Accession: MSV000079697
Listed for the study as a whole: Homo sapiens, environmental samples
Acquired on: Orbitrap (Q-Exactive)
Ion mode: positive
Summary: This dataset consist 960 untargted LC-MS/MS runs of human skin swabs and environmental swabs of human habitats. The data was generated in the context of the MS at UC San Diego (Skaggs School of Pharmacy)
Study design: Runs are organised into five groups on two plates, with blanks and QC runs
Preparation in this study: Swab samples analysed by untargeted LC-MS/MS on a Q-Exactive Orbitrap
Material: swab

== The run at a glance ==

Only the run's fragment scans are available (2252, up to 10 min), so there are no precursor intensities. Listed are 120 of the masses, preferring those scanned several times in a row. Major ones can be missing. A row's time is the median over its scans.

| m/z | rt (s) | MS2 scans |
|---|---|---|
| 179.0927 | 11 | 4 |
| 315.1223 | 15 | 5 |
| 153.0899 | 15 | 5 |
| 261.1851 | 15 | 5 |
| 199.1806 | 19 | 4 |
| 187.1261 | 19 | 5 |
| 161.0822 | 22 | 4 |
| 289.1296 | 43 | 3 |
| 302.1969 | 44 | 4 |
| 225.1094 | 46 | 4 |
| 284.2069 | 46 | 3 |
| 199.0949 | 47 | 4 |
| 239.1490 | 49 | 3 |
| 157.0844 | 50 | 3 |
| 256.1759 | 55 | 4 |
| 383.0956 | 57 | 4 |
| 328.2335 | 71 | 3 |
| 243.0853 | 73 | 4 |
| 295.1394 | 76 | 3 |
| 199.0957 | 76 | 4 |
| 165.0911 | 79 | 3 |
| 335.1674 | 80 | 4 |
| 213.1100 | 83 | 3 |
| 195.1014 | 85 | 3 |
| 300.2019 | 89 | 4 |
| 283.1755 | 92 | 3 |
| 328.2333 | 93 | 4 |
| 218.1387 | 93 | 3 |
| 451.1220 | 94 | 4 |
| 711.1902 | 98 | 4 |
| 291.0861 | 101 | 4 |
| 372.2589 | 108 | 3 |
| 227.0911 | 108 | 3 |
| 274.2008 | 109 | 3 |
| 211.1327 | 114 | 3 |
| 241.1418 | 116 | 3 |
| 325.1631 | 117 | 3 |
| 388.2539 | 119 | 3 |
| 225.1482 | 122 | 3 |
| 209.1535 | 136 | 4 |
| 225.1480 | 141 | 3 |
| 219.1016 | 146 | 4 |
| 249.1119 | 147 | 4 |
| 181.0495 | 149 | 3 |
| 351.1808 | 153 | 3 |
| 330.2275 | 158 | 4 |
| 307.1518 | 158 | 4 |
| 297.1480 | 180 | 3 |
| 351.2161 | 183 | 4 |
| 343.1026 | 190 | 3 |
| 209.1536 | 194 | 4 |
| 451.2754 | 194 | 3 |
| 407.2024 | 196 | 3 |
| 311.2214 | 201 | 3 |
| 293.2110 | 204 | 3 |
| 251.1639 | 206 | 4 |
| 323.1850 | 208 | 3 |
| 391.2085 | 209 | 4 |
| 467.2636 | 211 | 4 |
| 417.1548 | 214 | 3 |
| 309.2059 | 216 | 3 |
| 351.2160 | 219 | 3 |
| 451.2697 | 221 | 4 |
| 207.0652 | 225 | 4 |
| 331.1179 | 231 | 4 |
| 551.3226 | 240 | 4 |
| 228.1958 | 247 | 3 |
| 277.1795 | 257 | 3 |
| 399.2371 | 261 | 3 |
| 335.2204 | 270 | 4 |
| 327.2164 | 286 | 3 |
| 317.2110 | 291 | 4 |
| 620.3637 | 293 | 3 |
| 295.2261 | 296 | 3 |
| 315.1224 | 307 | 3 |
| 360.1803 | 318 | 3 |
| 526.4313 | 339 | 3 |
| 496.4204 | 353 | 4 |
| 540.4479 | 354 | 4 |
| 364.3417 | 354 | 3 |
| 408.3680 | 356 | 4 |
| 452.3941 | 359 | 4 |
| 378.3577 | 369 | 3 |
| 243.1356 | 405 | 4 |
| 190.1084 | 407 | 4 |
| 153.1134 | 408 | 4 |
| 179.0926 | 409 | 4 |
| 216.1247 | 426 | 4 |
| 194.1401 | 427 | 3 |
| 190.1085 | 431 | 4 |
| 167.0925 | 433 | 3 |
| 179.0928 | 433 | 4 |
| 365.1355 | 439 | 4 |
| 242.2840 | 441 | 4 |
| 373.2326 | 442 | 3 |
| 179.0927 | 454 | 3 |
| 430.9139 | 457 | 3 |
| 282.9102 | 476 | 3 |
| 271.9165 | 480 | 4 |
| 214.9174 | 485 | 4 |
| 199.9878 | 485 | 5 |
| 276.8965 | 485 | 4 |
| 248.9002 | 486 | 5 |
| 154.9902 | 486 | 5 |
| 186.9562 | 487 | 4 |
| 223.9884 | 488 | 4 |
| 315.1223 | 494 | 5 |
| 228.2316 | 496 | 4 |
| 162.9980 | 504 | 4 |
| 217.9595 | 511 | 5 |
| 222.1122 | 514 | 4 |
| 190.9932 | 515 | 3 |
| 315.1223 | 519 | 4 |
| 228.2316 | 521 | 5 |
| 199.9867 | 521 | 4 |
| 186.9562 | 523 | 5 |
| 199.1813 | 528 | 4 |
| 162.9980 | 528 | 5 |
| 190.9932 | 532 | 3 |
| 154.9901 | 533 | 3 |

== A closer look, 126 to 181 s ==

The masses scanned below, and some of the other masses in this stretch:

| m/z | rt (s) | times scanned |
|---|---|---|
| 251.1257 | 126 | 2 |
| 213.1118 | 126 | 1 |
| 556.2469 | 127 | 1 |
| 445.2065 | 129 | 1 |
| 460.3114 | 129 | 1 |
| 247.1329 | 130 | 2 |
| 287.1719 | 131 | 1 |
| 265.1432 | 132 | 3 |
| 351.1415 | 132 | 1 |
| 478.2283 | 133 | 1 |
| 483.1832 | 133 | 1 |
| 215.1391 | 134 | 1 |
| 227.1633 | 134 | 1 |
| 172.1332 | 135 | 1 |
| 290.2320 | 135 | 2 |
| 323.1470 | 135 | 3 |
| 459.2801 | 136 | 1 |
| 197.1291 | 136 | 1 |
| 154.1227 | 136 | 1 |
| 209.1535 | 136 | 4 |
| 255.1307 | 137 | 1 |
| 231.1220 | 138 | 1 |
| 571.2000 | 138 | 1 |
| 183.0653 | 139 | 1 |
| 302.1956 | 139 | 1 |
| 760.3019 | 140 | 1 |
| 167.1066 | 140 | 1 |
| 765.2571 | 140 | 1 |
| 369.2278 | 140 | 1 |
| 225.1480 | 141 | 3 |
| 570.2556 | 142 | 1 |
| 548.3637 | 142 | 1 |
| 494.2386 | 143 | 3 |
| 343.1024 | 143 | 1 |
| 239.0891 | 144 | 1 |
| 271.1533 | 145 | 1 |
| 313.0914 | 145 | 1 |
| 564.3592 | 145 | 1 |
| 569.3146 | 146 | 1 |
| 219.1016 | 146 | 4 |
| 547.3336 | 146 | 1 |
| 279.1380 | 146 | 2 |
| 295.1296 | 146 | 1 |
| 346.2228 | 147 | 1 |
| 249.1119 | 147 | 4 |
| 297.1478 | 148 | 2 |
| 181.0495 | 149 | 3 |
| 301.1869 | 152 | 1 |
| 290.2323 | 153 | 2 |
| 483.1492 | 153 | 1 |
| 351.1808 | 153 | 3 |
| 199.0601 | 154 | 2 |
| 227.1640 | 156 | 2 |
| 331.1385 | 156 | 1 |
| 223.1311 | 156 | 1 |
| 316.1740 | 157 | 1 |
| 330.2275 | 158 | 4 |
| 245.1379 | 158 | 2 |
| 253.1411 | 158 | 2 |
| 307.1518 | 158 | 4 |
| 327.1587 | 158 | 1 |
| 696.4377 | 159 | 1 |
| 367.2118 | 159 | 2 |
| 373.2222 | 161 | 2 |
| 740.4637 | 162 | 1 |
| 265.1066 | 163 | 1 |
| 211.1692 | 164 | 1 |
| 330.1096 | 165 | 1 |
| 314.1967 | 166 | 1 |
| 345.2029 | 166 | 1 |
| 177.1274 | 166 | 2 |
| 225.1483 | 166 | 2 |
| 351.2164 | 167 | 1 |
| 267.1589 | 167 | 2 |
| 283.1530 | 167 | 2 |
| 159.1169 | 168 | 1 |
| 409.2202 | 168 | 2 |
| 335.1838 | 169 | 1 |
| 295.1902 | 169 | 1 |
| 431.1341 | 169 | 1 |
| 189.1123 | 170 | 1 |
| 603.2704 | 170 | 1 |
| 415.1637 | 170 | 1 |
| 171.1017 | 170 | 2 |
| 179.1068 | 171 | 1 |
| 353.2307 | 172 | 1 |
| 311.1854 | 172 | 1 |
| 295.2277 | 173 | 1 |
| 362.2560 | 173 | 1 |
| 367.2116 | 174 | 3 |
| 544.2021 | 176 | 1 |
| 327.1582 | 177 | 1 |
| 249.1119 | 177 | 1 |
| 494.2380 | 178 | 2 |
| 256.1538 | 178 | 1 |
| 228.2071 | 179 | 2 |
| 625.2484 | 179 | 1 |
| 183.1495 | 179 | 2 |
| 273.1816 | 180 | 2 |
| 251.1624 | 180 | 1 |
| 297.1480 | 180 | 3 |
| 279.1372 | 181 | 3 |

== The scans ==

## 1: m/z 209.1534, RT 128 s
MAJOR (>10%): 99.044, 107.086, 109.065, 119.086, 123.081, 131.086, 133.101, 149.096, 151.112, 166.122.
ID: Precursor ion composition C13H21O2+; no structure assigned.
Peak assignments: 151.112 C10H15O+ (C3H6O lost); 149.096 C10H13O+ (C3H8O lost); 133.101 C10H13+ (C3H8O2 lost); 131.086 C10H11+; 119.086 C9H11+ (C4H10O2 lost); 109.065 C7H9O+; 107.086 C8H11+; 99.044 C5H7O2+

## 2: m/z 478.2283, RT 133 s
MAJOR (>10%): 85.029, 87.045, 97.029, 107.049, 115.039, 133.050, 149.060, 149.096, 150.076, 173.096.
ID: C21H32O11, [M+NH4]+, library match (level 2). SMILES CC(CCc1ccc(O)cc1)OC1OC(COC2OCC(O)(CO)C2O)C(O)C(O)C1O A positional isomer or stereoisomer could give the same spectrum. (Fatty Acyls).
Peak assignments: 173.096 C12H13O+; 150.076 C5H12NO4+; 149.096 C10H13O+; 149.060 C9H9O2+; 133.050 C5H9O4+; 115.039 C5H7O3+; 107.049 C7H7O+; 97.029 C5H5O2+; 87.045 C4H7O2+; 85.029 C4H5O2+

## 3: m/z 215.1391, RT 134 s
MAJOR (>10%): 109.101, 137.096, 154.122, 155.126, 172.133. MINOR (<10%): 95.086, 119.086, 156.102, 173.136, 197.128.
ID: Likely formula C10H18N2O3 ([M+H]+, ion C10H19N2O3+).
Candidates for C10H18N2O3 [M+H]+, with the chance of each: Dethiobiotin, CC1NC(=O)NC1CCCCCC(=O)O: 0.39; 2-[1-[(carbamoylamino)methyl]cyclohexyl]acetic acid, NC(=O)NCC1(CC(=O)O)CCCCC1: 0.04; none of these: 0.57
Peak assignments: 172.133 C9H18NO2+ (HNCO lost); 156.102 C8H14NO2+ (C2H5NO lost); 154.122 C9H16NO+ (CH3NO2 lost); 137.096 C9H13O+ (CH6N2O2 lost); 119.086 C9H11+; 109.101 C8H13+; 95.086 C7H11+

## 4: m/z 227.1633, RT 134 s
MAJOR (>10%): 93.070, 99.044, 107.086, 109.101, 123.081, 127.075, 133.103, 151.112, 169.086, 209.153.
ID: Likely formula C13H22O3 ([M+H]+, ion C13H23O3+).
Peak assignments: 209.153 C13H21O2+ (H2O lost); 169.086 C9H13O3+ (C4H10 lost); 151.112 C10H15O+ (C3H8O2 lost); 127.075 C7H11O2+; 109.101 C8H13+; 107.086 C8H11+; 99.044 C5H7O2+; 93.070 C7H9+

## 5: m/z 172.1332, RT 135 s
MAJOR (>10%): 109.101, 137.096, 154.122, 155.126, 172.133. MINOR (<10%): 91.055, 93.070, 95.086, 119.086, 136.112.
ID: The ion is C9H18NO2+.
Peak assignments: 172.133 C9H18NO2+ (precursor); 154.122 C9H16NO+ (H2O lost); 137.096 C9H13O+ (H2O + NH3 lost); 136.112 C9H14N+ (2 H2O lost); 119.086 C9H11+ (2 H2O + NH3 lost); 109.101 C8H13+ (CH5NO2 lost); 95.086 C7H11+ (C2H7NO2 lost); 93.070 C7H9+; 91.055 C7H7+

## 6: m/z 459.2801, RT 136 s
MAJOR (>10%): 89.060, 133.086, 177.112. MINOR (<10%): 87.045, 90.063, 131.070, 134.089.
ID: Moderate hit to decaethylene glycol, OCCOCCOCCOCCOCCOCCOCCOCCOCCOCCO; C20H42O11 as [M+H]+. The formula is firmer than the structure.
Peak assignments: 177.112 C8H17O4+; 133.086 C6H13O3+; 131.070 C6H11O3+; 89.060 C4H9O2+; 87.045 C4H7O2+

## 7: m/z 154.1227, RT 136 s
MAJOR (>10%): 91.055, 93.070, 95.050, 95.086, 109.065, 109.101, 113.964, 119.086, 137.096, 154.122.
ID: The ion is C9H16NO+.
Peak assignments: 154.122 C9H16NO+ (precursor); 137.096 C9H13O+ (NH3 lost); 119.086 C9H11+ (H2O + NH3 lost); 109.101 C8H13+ (CH3NO lost); 109.065 C7H9O+ (C2H7N lost); 95.086 C7H11+ (C2H5NO lost); 95.050 C6H7O+ (C3H9N lost); 93.070 C7H9+ (C2H7NO lost); 91.055 C7H7+

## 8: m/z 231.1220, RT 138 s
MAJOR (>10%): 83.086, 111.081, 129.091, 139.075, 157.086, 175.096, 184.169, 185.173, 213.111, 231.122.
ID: Likely formula C11H18O5 ([M+H]+, ion C11H19O5+).
Candidates for C11H18O5 [M+H]+, with the chance of each: 8-(oxiran-2-ylmethoxy)-8-oxooctanoic acid, O=C(O)CCCCCCC(=O)OCC1CO1: 0.23; none of these: 0.77
Peak assignments: 231.122 C11H19O5+ (precursor); 175.096 C8H15O4+ (C3H4O lost); 157.086 C8H13O3+ (C3H6O2 lost); 139.075 C8H11O2+ (C3H8O3 lost); 129.091 C7H13O2+; 111.081 C7H11O+; 83.086 C6H11+

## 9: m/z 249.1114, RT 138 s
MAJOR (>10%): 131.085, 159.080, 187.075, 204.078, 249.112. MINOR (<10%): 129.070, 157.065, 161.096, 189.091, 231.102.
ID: The ion is C14H17O4+.
Peak assignments: 249.112 C14H17O4+ (precursor); 231.102 C14H15O3+ (H2O lost); 204.078 C12H12O3+•; 189.091 C12H13O2+ (C2H4O2 lost); 187.075 C12H11O2+ (C2H6O2 lost); 161.096 C11H13O+ (C3H4O3 lost); 159.080 C11H11O+ (C3H6O3 lost); 157.065 C11H9O+ (C3H8O3 lost); 131.085 C10H11+; 129.070 C10H9+

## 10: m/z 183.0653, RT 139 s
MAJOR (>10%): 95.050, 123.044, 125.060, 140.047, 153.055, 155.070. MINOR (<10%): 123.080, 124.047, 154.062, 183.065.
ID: Likely formula C9H10O4 ([M+H]+, ion C9H11O4+).
Candidates for C9H10O4 [M+H]+, with the chance of each: Syringaldehyde, COc1cc(C=O)cc(OC)c1O: 0.29; 5-hydroxy-2,4-dimethoxybenzaldehyde, COc1cc(OC)c(C=O)cc1O: 0.03; 4-hydroxy-2,5-dimethoxybenzaldehyde, COc1cc(C=O)c(OC)cc1O: 0.03; none of these: 0.65
Peak assignments: 183.065 C9H11O4+ (precursor); 155.070 C8H11O3+ (CO lost); 153.055 C8H9O3+ (CH2O lost); 140.047 C7H8O3+•; 125.060 C7H9O2+ (C2H2O2 lost); 123.044 C7H7O2+ (C2H4O2 lost); 95.050 C6H7O+ (C3H4O3 lost)

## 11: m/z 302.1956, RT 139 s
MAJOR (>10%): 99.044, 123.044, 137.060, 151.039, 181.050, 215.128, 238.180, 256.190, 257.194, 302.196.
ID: Best ion formula, uncertain: C15H28NO5+.
Peak assignments: 302.196 C15H28NO5+ (precursor); 256.190 C14H26NO3+ (CH2O2 lost); 238.180 C14H24NO2+ (CH2O2 + H2O lost); 215.128 C11H19O4+ (C4H9NO lost); 151.039 C8H7O3+; 137.060 C8H9O2+; 123.044 C7H7O2+; 99.044 C5H7O2+

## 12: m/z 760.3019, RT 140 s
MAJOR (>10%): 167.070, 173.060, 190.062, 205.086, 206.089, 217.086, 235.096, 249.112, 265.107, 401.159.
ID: Eleutheroside E, C34H46O18, [M+NH4]+, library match (level 2). SMILES OC1C(Oc2c(OC)cc(C3OCC4C(c5cc(OC)c(OC6OC(CO)C(O)C(O)C6O)c(OC)c5)OCC34)cc2OC)OC(CO)C(O)C1O A positional isomer or stereoisomer could give the same spectrum. Class: Lignans, neolignans and related compounds > Lignan glycosides.
Peak assignments: 401.159 C22H25O7+; 265.107 C14H17O5+; 235.096 C13H15O4+; 217.086 C13H13O3+; 205.086 C12H13O3+; 190.062 C11H10O3+•; 173.060 C11H9O2+; 167.070 C9H11O3+

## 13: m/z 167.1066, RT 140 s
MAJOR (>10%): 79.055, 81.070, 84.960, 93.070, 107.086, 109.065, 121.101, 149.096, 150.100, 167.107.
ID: The ion is C10H15O2+.
Peak assignments: 167.107 C10H15O2+ (precursor); 149.096 C10H13O+ (H2O lost); 121.101 C9H13+ (CH2O2 lost); 109.065 C7H9O+ (C3H6O lost); 107.086 C8H11+ (C2H4O2 lost); 93.070 C7H9+ (C3H6O2 lost); 81.070 C6H9+ (C4H6O2 lost); 79.055 C6H7+ (C4H8O2 lost)

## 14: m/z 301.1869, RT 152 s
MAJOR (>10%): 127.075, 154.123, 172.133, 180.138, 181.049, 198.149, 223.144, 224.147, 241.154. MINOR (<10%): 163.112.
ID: Formula candidates: C13H25N4O4+, score 0.22. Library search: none.

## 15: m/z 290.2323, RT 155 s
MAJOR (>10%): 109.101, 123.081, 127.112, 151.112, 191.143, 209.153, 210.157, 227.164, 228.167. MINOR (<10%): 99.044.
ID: Likely formula C15H28O4 ([M+NH4]+, ion C15H32NO4+).
Peak assignments: 227.164 C13H23O3+; 209.153 C13H21O2+; 191.143 C13H19O+; 151.112 C10H15O+; 127.112 C8H15O+; 109.101 C8H13+; 99.044 C5H7O2+

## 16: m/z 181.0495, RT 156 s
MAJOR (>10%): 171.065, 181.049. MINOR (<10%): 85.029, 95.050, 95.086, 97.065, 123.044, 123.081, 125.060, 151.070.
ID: Tentatively Syringic acid, COc1cc(C(=O)O)cc(OC)c1O (C9H10O5, [M+H-H2O]+).
Candidates for C9H10O5 [M+H-H2O]+, with the chance of each: Syringic acid, COc1cc(C(=O)O)cc(OC)c1O: 0.56; 3-Hydroxy-4,5-dimethoxybenzoic acid, COc1cc(C(=O)O)cc(O)c1OC: 0.04; none of these: 0.40
Peak assignments: 181.049 C9H9O4+ (precursor); 125.060 C7H9O2+ (C2O2 lost); 123.044 C7H7O2+ (C2H2O2 lost); 97.065 C6H9O+ (C3O3 lost); 95.050 C6H7O+ (C3H2O3 lost); 85.029 C4H5O2+ (C5H4O2 lost)

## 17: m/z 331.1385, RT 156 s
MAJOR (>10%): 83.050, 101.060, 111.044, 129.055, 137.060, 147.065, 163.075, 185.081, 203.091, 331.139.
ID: Likely formula C15H22O8 ([M+H]+, ion C15H23O8+).
Peak assignments: 331.139 C15H23O8+ (precursor); 203.091 C9H15O5+; 185.081 C9H13O4+; 163.075 C10H11O2+; 147.065 C6H11O4+; 137.060 C8H9O2+; 129.055 C6H9O3+; 111.044 C6H7O2+; 101.060 C5H9O2+; 83.050 C5H7O+

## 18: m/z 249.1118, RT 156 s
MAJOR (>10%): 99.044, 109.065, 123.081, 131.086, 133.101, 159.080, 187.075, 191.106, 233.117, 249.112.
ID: The ion is C14H17O4+.
Peak assignments: 249.112 C14H17O4+ (precursor); 191.106 C12H15O2+ (C2H2O2 lost); 187.075 C12H11O2+ (C2H6O2 lost); 159.080 C11H11O+ (C3H6O3 lost); 133.101 C10H13+; 131.086 C10H11+; 109.065 C7H9O+; 99.044 C5H7O2+

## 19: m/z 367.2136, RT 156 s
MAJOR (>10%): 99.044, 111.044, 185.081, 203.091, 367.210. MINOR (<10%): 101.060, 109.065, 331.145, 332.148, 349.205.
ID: Best ion formula, uncertain: C20H31O6+. A better scan would help confirm this.
Peak assignments: 367.210 C20H31O6+ (precursor); 203.091 C9H15O5+; 185.081 C9H13O4+; 111.044 C6H7O2+; 109.065 C7H9O+; 101.060 C5H9O2+; 99.044 C5H7O2+

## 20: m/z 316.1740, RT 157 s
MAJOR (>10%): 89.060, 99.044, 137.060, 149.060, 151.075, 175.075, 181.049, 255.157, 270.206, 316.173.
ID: Low-mass fragments fit 99.044 C5H7O2+, 89.060 C4H9O2+. Commonly read as 89.060 (polyethylene glycol unit), though other structures fit. No confident formula. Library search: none.

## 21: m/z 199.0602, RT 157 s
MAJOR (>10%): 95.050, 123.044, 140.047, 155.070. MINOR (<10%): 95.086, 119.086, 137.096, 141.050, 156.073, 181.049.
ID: Neutral formula C9H10O5 ([M+H]+); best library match Syringic acid, SMILES COc1cc(C(=O)O)cc(OC)c1O.
Peak assignments: 181.049 C9H9O4+ (H2O lost); 155.070 C8H11O3+ (CO2 lost); 140.047 C7H8O3+•; 123.044 C7H7O2+ (C2H4O3 lost); 95.050 C6H7O+

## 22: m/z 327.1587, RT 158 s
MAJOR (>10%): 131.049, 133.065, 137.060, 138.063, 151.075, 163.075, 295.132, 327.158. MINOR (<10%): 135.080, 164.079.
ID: The ion is C20H23O4+.
Peak assignments: 327.158 C20H23O4+ (precursor); 295.132 C19H19O3+ (CH4O lost); 163.075 C10H11O2+; 151.075 C9H11O2+; 137.060 C8H9O2+; 133.065 C9H9O+; 131.049 C9H7O+

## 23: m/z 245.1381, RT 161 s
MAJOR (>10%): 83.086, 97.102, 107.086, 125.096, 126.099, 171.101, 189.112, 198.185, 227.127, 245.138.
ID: The ion is C12H21O5+.
Peak assignments: 245.138 C12H21O5+ (precursor); 189.112 C9H17O4+ (C3H4O lost); 171.101 C9H15O3+ (C3H6O2 lost); 107.086 C8H11+; 97.102 C7H13+; 83.086 C6H11+

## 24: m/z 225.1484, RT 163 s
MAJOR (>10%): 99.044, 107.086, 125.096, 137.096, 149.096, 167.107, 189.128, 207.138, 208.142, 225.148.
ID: The ion is C13H21O3+.
Peak assignments: 225.148 C13H21O3+ (precursor); 207.138 C13H19O2+ (H2O lost); 189.128 C13H17O+ (2 H2O lost); 167.107 C10H15O2+ (C3H6O lost); 149.096 C10H13O+ (C3H8O2 lost); 137.096 C9H13O+ (C4H8O2 lost); 107.086 C8H11+; 99.044 C5H7O2+

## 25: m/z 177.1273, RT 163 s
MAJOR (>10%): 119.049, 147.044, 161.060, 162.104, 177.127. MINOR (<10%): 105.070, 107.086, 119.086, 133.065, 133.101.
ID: The ion is C12H17O+.
Peak assignments: 177.127 C12H17O+ (precursor); 162.104 C11H14O+•; 133.101 C10H13+ (C2H4O lost); 133.065 C9H9O+ (C3H8 lost); 119.086 C9H11+ (C3H6O lost); 119.049 C8H7O+ (C4H10 lost); 107.086 C8H11+ (C4H6O lost); 105.070 C8H9+ (C4H8O lost)

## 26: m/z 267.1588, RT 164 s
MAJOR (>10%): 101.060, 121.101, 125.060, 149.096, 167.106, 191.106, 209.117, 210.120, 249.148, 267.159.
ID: The ion is C15H23O4+.
Peak assignments: 267.159 C15H23O4+ (precursor); 249.148 C15H21O3+ (H2O lost); 209.117 C12H17O3+ (C3H6O lost); 191.106 C12H15O2+ (C3H8O2 lost); 167.106 C10H15O2+; 149.096 C10H13O+; 125.060 C7H9O2+; 121.101 C9H13+; 101.060 C5H9O2+

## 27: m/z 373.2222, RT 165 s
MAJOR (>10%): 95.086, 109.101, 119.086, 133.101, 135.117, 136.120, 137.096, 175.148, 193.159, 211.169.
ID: Likely formula C19H32O7 ([M+H]+, ion C19H33O7+). Likely class: Fatty Acyls.
Candidates for C19H32O7 [M+H]+, with the chance of each: CC1=CC(=O)CC(C)(C)C1CCC(C)OC1OC(CO)C(O)C(O)C1O: 0.12; none of these: 0.88
Peak assignments: 211.169 C13H23O2+; 193.159 C13H21O+; 175.148 C13H19+; 137.096 C9H13O+; 135.117 C10H15+; 133.101 C10H13+; 119.086 C9H11+; 109.101 C8H13+; 95.086 C7H11+

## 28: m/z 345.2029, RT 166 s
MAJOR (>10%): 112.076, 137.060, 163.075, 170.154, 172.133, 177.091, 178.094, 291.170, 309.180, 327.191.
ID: Best ion formula, uncertain: C19H30NaO4+. The call may need more than this one scan.

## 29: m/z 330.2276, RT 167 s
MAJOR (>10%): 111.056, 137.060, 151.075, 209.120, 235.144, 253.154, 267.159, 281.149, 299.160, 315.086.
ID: Best ion formula, uncertain: C17H32NO5+. A better scan would help confirm this. Much of the strong signal is not assigned to this ion.

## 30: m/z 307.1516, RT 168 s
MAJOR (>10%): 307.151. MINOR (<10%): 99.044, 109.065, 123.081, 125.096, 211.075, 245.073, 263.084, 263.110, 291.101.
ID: Likely formula C15H24O5 ([M+Na]+, ion C15H24NaO5+).
Peak assignments: 307.151 C15H24NaO5+ (precursor); 109.065 C7H9O+; 99.044 C5H7O2+

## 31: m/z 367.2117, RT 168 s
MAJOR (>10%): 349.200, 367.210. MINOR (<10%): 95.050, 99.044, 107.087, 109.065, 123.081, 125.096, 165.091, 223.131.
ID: Low-mass fragments fit 109.065 C7H9O+, 99.044 C5H7O2+, 95.050 C6H7O+. No confident formula. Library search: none.

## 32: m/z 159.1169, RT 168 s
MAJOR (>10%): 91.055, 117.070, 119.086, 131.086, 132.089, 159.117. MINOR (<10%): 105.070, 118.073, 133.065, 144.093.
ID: The ion is C12H15+. Possibly formed in the source.
Peak assignments: 159.117 C12H15+ (precursor); 131.086 C10H11+ (C2H4 lost); 119.086 C9H11+ (C3H4 lost); 117.070 C9H9+ (C3H6 lost); 105.070 C8H9+ (C4H6 lost); 91.055 C7H7+ (C5H8 lost)

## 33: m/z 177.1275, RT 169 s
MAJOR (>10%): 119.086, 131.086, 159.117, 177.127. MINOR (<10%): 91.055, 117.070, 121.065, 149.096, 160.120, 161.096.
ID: The ion is C12H17O+.
Peak assignments: 177.127 C12H17O+ (precursor); 161.096 C11H13O+ (CH4 lost); 159.117 C12H15+ (H2O lost); 149.096 C10H13O+ (C2H4 lost); 131.086 C10H11+ (C2H6O lost); 121.065 C8H9O+ (C4H8 lost); 119.086 C9H11+ (C3H6O lost); 117.070 C9H9+ (C3H8O lost); 91.055 C7H7+ (C5H10O lost)

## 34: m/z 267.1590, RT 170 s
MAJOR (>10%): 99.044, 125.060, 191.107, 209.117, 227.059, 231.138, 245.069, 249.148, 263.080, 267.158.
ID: Likely formula C15H22O4 ([M+H]+, ion C15H23O4+).
Peak assignments: 267.158 C15H23O4+ (precursor); 249.148 C15H21O3+ (H2O lost); 231.138 C15H19O2+ (2 H2O lost); 209.117 C12H17O3+ (C3H6O lost); 191.107 C12H15O2+ (C3H8O2 lost); 125.060 C7H9O2+; 99.044 C5H7O2+

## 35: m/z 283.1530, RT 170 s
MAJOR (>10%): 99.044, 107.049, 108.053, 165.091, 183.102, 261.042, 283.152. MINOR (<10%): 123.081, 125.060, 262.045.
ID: Low-mass fragments fit 107.049 C7H7O+, 99.044 C5H7O2+. No confident formula. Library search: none.

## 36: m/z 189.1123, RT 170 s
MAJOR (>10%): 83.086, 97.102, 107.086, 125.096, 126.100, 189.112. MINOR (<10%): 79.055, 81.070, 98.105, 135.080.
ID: Neutral formula C9H16O4 ([M+H]+); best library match Azelaic acid, SMILES C(CCCC(=O)O)CCCC(=O)O. Lipid shorthand: FA 9:1;O2. (Fatty Acyls).
Peak assignments: 189.112 C9H17O4+ (precursor); 107.086 C8H11+; 97.102 C7H13+ (C2H4O4 lost); 83.086 C6H11+; 81.070 C6H9+; 79.055 C6H7+

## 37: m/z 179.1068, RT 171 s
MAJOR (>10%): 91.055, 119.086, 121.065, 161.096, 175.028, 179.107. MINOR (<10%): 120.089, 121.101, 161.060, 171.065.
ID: The ion is C11H15O2+.
Peak assignments: 179.107 C11H15O2+ (precursor); 161.096 C11H13O+ (H2O lost); 121.101 C9H13+ (C2H2O2 lost); 121.065 C8H9O+ (C3H6O lost); 119.086 C9H11+ (C2H4O2 lost); 91.055 C7H7+ (C4H8O2 lost)

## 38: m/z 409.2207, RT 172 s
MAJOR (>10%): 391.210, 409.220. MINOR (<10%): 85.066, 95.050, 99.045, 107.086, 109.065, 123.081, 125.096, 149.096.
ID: Likely formula C20H34O7 ([M+Na]+, ion C20H34NaO7+).
Peak assignments: 409.220 C20H34NaO7+ (precursor); 391.210 C20H32NaO6+ (H2O lost); 149.096 C10H13O+; 109.065 C7H9O+; 107.086 C8H11+; 99.045 C5H7O2+; 95.050 C6H7O+; 85.066 C5H9O+

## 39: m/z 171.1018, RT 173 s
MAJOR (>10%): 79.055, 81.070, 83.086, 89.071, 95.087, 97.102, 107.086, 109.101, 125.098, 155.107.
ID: Appears at about the same time as scan 36, and together they fit one molecule, C9H16O4, as [M+H]+ there and [M+H-H2O]+ here. The ion is then C9H15O3+.
Candidates for C9H14O3 [M+H]+, with the chance of each: 3-butyl-3-methyloxolane-2,5-dione, CCCCC1(C)CC(=O)OC1=O: 0.06; 4-butyloxane-2,6-dione, CCCCC1CC(=O)OC(=O)C1: 0.04; none of these: 0.90
Peak assignments: 109.101 C8H13+ (CH2O3 lost); 107.086 C8H11+ (CH2O2 + H2O lost); 97.102 C7H13+ (C2H2O3 lost); 83.086 C6H11+ (C3H4O3 lost); 81.070 C6H9+ (C3H6O3 lost); 79.055 C6H7+ (C3H8O3 lost)

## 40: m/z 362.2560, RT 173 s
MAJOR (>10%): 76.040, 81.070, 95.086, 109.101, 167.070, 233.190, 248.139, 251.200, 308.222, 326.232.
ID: Low-mass fragments fit 109.101 C8H13+, 95.086 C7H11+, 81.070 C6H9+, 76.040 C2H6NO2+. No confident formula. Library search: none.

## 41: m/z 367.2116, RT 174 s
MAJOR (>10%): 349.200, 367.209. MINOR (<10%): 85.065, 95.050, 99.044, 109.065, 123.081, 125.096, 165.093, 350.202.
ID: Best ion formula, uncertain: C18H32NaO6+.
Peak assignments: 367.209 C18H32NaO6+ (precursor); 349.200 C18H30NaO5+ (H2O lost); 109.065 C7H9O+; 99.044 C5H7O2+; 95.050 C6H7O+; 85.065 C5H9O+

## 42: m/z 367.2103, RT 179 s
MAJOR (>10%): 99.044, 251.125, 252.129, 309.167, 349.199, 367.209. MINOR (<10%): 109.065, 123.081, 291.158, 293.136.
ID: Likely magnesium adduct ion: MgC16H36O5Cl+.

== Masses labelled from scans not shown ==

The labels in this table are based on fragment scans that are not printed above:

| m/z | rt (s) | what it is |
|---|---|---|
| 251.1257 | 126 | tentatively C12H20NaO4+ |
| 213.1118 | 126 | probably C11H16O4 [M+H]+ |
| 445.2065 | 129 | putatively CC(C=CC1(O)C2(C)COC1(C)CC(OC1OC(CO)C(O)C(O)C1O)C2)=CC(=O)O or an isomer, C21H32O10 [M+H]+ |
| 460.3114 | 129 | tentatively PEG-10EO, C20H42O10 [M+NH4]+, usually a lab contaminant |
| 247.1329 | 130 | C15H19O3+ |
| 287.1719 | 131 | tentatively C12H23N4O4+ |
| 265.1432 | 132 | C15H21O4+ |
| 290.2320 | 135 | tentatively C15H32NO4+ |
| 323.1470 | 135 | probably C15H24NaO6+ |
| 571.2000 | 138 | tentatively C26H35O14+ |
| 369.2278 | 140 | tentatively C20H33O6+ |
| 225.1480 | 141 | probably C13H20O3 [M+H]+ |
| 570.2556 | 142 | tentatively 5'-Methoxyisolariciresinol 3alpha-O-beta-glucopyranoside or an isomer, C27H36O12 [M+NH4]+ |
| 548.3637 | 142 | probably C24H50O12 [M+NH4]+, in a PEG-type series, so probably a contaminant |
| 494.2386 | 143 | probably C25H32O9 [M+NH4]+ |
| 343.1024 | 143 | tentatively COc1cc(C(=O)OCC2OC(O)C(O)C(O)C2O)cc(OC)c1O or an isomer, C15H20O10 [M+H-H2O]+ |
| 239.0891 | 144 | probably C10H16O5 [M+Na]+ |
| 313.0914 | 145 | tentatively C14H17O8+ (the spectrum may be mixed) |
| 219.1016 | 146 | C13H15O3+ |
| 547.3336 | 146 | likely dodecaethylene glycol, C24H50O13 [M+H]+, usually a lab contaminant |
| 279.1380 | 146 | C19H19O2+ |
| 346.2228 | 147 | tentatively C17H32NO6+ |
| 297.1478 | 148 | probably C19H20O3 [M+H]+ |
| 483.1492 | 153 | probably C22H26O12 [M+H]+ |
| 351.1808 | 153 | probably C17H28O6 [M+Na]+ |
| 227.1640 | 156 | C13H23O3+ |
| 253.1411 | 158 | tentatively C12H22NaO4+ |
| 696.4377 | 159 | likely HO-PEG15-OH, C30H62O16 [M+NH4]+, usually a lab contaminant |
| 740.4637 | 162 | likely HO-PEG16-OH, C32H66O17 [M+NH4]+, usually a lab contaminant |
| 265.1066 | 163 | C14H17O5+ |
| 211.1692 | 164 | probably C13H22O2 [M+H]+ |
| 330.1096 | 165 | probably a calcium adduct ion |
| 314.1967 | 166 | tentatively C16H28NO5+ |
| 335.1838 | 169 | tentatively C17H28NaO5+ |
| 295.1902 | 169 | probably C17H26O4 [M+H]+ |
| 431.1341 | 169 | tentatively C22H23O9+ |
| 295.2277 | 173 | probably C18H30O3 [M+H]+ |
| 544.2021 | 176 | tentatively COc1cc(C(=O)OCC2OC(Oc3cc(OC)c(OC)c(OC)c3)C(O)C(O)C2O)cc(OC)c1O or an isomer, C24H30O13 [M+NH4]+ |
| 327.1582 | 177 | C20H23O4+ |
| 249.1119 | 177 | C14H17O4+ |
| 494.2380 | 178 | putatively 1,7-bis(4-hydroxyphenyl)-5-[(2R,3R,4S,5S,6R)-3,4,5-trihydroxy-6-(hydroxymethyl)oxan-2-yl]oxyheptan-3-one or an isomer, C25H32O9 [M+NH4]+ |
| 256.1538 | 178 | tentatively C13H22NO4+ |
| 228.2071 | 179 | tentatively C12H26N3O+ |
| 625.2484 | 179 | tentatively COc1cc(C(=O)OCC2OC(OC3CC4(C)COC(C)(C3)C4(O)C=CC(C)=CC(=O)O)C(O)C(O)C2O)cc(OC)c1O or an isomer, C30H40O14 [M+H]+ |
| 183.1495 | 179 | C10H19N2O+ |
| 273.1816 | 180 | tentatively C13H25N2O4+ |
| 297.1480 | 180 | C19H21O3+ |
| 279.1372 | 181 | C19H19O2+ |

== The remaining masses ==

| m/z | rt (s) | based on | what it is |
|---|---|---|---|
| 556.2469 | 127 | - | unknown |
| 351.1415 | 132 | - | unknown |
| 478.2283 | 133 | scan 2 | putatively CC(CCc1ccc(O)cc1)OC1OC(COC2OCC(O)(CO)C2O)C(O)C(O)C1O or an isomer, C21H32O11 [M+NH4]+ |
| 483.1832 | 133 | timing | probably [M+Na]+ of the molecule that gives 478.2283 (C21H32O11) |
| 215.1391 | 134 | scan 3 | probably C10H18N2O3 [M+H]+ |
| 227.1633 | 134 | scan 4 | probably C13H22O3 [M+H]+ |
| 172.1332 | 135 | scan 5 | C9H18NO2+ |
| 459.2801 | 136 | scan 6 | tentatively decaethylene glycol or an isomer, C20H42O11 [M+H]+, usually a lab contaminant |
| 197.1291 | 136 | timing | probably [M+H-H2O]+ of the molecule that gives 215.1391 (C10H18N2O3) |
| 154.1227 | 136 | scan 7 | C9H16NO+ |
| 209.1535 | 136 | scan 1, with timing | probably [M+H-H2O]+ of the molecule that gives 227.1633 (C13H22O3) |
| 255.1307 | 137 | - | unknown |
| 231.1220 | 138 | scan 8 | probably C11H18O5 [M+H]+ |
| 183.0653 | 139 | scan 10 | probably C9H10O4 [M+H]+ |
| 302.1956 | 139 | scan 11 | tentatively C15H28NO5+ |
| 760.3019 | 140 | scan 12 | putatively Eleutheroside E or an isomer, C34H46O18 [M+NH4]+ |
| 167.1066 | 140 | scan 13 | C10H15O2+ |
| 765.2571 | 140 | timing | probably [M+Na]+ of the molecule that gives 760.3019 (putatively Eleutheroside E or an isomer) |
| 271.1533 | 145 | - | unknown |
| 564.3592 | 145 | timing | probably [M+NH4]+ of the molecule that gives 547.3336 (likely dodecaethylene glycol), usually a lab contaminant |
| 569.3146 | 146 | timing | probably [M+Na]+ of the molecule that gives 547.3336 (likely dodecaethylene glycol), usually a lab contaminant |
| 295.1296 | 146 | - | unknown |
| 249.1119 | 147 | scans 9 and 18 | C14H17O4+ |
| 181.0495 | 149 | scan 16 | tentatively Syringic acid, C9H10O5 [M+H-H2O]+ |
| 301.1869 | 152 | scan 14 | unknown |
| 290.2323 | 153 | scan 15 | probably C15H28O4 [M+NH4]+ |
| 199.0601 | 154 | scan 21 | putatively Syringic acid, C9H10O5 [M+H]+ |
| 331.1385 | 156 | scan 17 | probably C15H22O8 [M+H]+ |
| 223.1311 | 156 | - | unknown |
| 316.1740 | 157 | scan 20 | unknown |
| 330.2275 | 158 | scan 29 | tentatively C17H32NO5+ (the spectrum may be mixed) |
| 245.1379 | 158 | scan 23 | C12H21O5+ |
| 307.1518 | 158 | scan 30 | probably C15H24O5 [M+Na]+ |
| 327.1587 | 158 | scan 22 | C20H23O4+ |
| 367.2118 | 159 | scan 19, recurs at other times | tentatively C20H31O6+ (perhaps background, or a peak's tail) |
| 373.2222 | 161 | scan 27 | probably C19H32O7 [M+H]+ |
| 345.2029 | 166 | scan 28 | tentatively C19H30NaO4+ |
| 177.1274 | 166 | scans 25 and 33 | C12H17O+ |
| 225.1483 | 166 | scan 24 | C13H21O3+ |
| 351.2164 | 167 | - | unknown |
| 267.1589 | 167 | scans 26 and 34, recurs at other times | probably C15H22O4 [M+H]+ (perhaps background, or a peak's tail) |
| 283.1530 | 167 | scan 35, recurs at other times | unknown (perhaps background, or a peak's tail) |
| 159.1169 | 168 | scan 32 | C12H15+ |
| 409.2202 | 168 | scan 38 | probably C20H34O7 [M+Na]+ |
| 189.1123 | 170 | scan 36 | putatively Azelaic acid, C9H16O4 [M+H]+ |
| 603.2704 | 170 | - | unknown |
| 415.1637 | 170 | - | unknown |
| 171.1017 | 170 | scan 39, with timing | probably [M+H-H2O]+ of the molecule that gives 189.1123 (putatively Azelaic acid) |
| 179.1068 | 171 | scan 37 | C11H15O2+ |
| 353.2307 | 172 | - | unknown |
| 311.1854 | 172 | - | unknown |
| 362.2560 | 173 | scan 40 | unknown |
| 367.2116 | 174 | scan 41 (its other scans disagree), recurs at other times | tentatively C18H32NaO6+ (perhaps background, or a peak's tail) |
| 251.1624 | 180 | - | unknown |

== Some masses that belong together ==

- At 133 s, 2 masses probably come from one molecule, putatively CC(CCc1ccc(O)cc1)OC1OC(COC2OCC(O)(CO)C2O)C(O)C(O)C1O or an isomer (C21H32O11): 478.2283 [M+NH4]+ and 483.1832 [M+Na]+.
- At 134 s, 2 masses probably come from one molecule, C10H18N2O3: 215.1391 [M+H]+ and 197.1291 [M+H-H2O]+.
- At 134 s, 2 masses probably come from one molecule, C13H22O3: 227.1633 [M+H]+ and 209.1535 [M+H-H2O]+.
- At 140 s, 2 masses probably come from one molecule, putatively Eleutheroside E or an isomer (C34H46O18): 760.3019 [M+NH4]+ and 765.2571 [M+Na]+.
- At 146 s, 3 masses probably come from one molecule, likely dodecaethylene glycol (C24H50O13), usually a lab contaminant: 547.3336 [M+H]+, 569.3146 [M+Na]+ and 564.3592 [M+NH4]+.
- At 170 s, 2 masses probably come from one molecule, putatively Azelaic acid (C9H16O4): 189.1123 [M+H]+ and 171.1017 [M+H-H2O]+.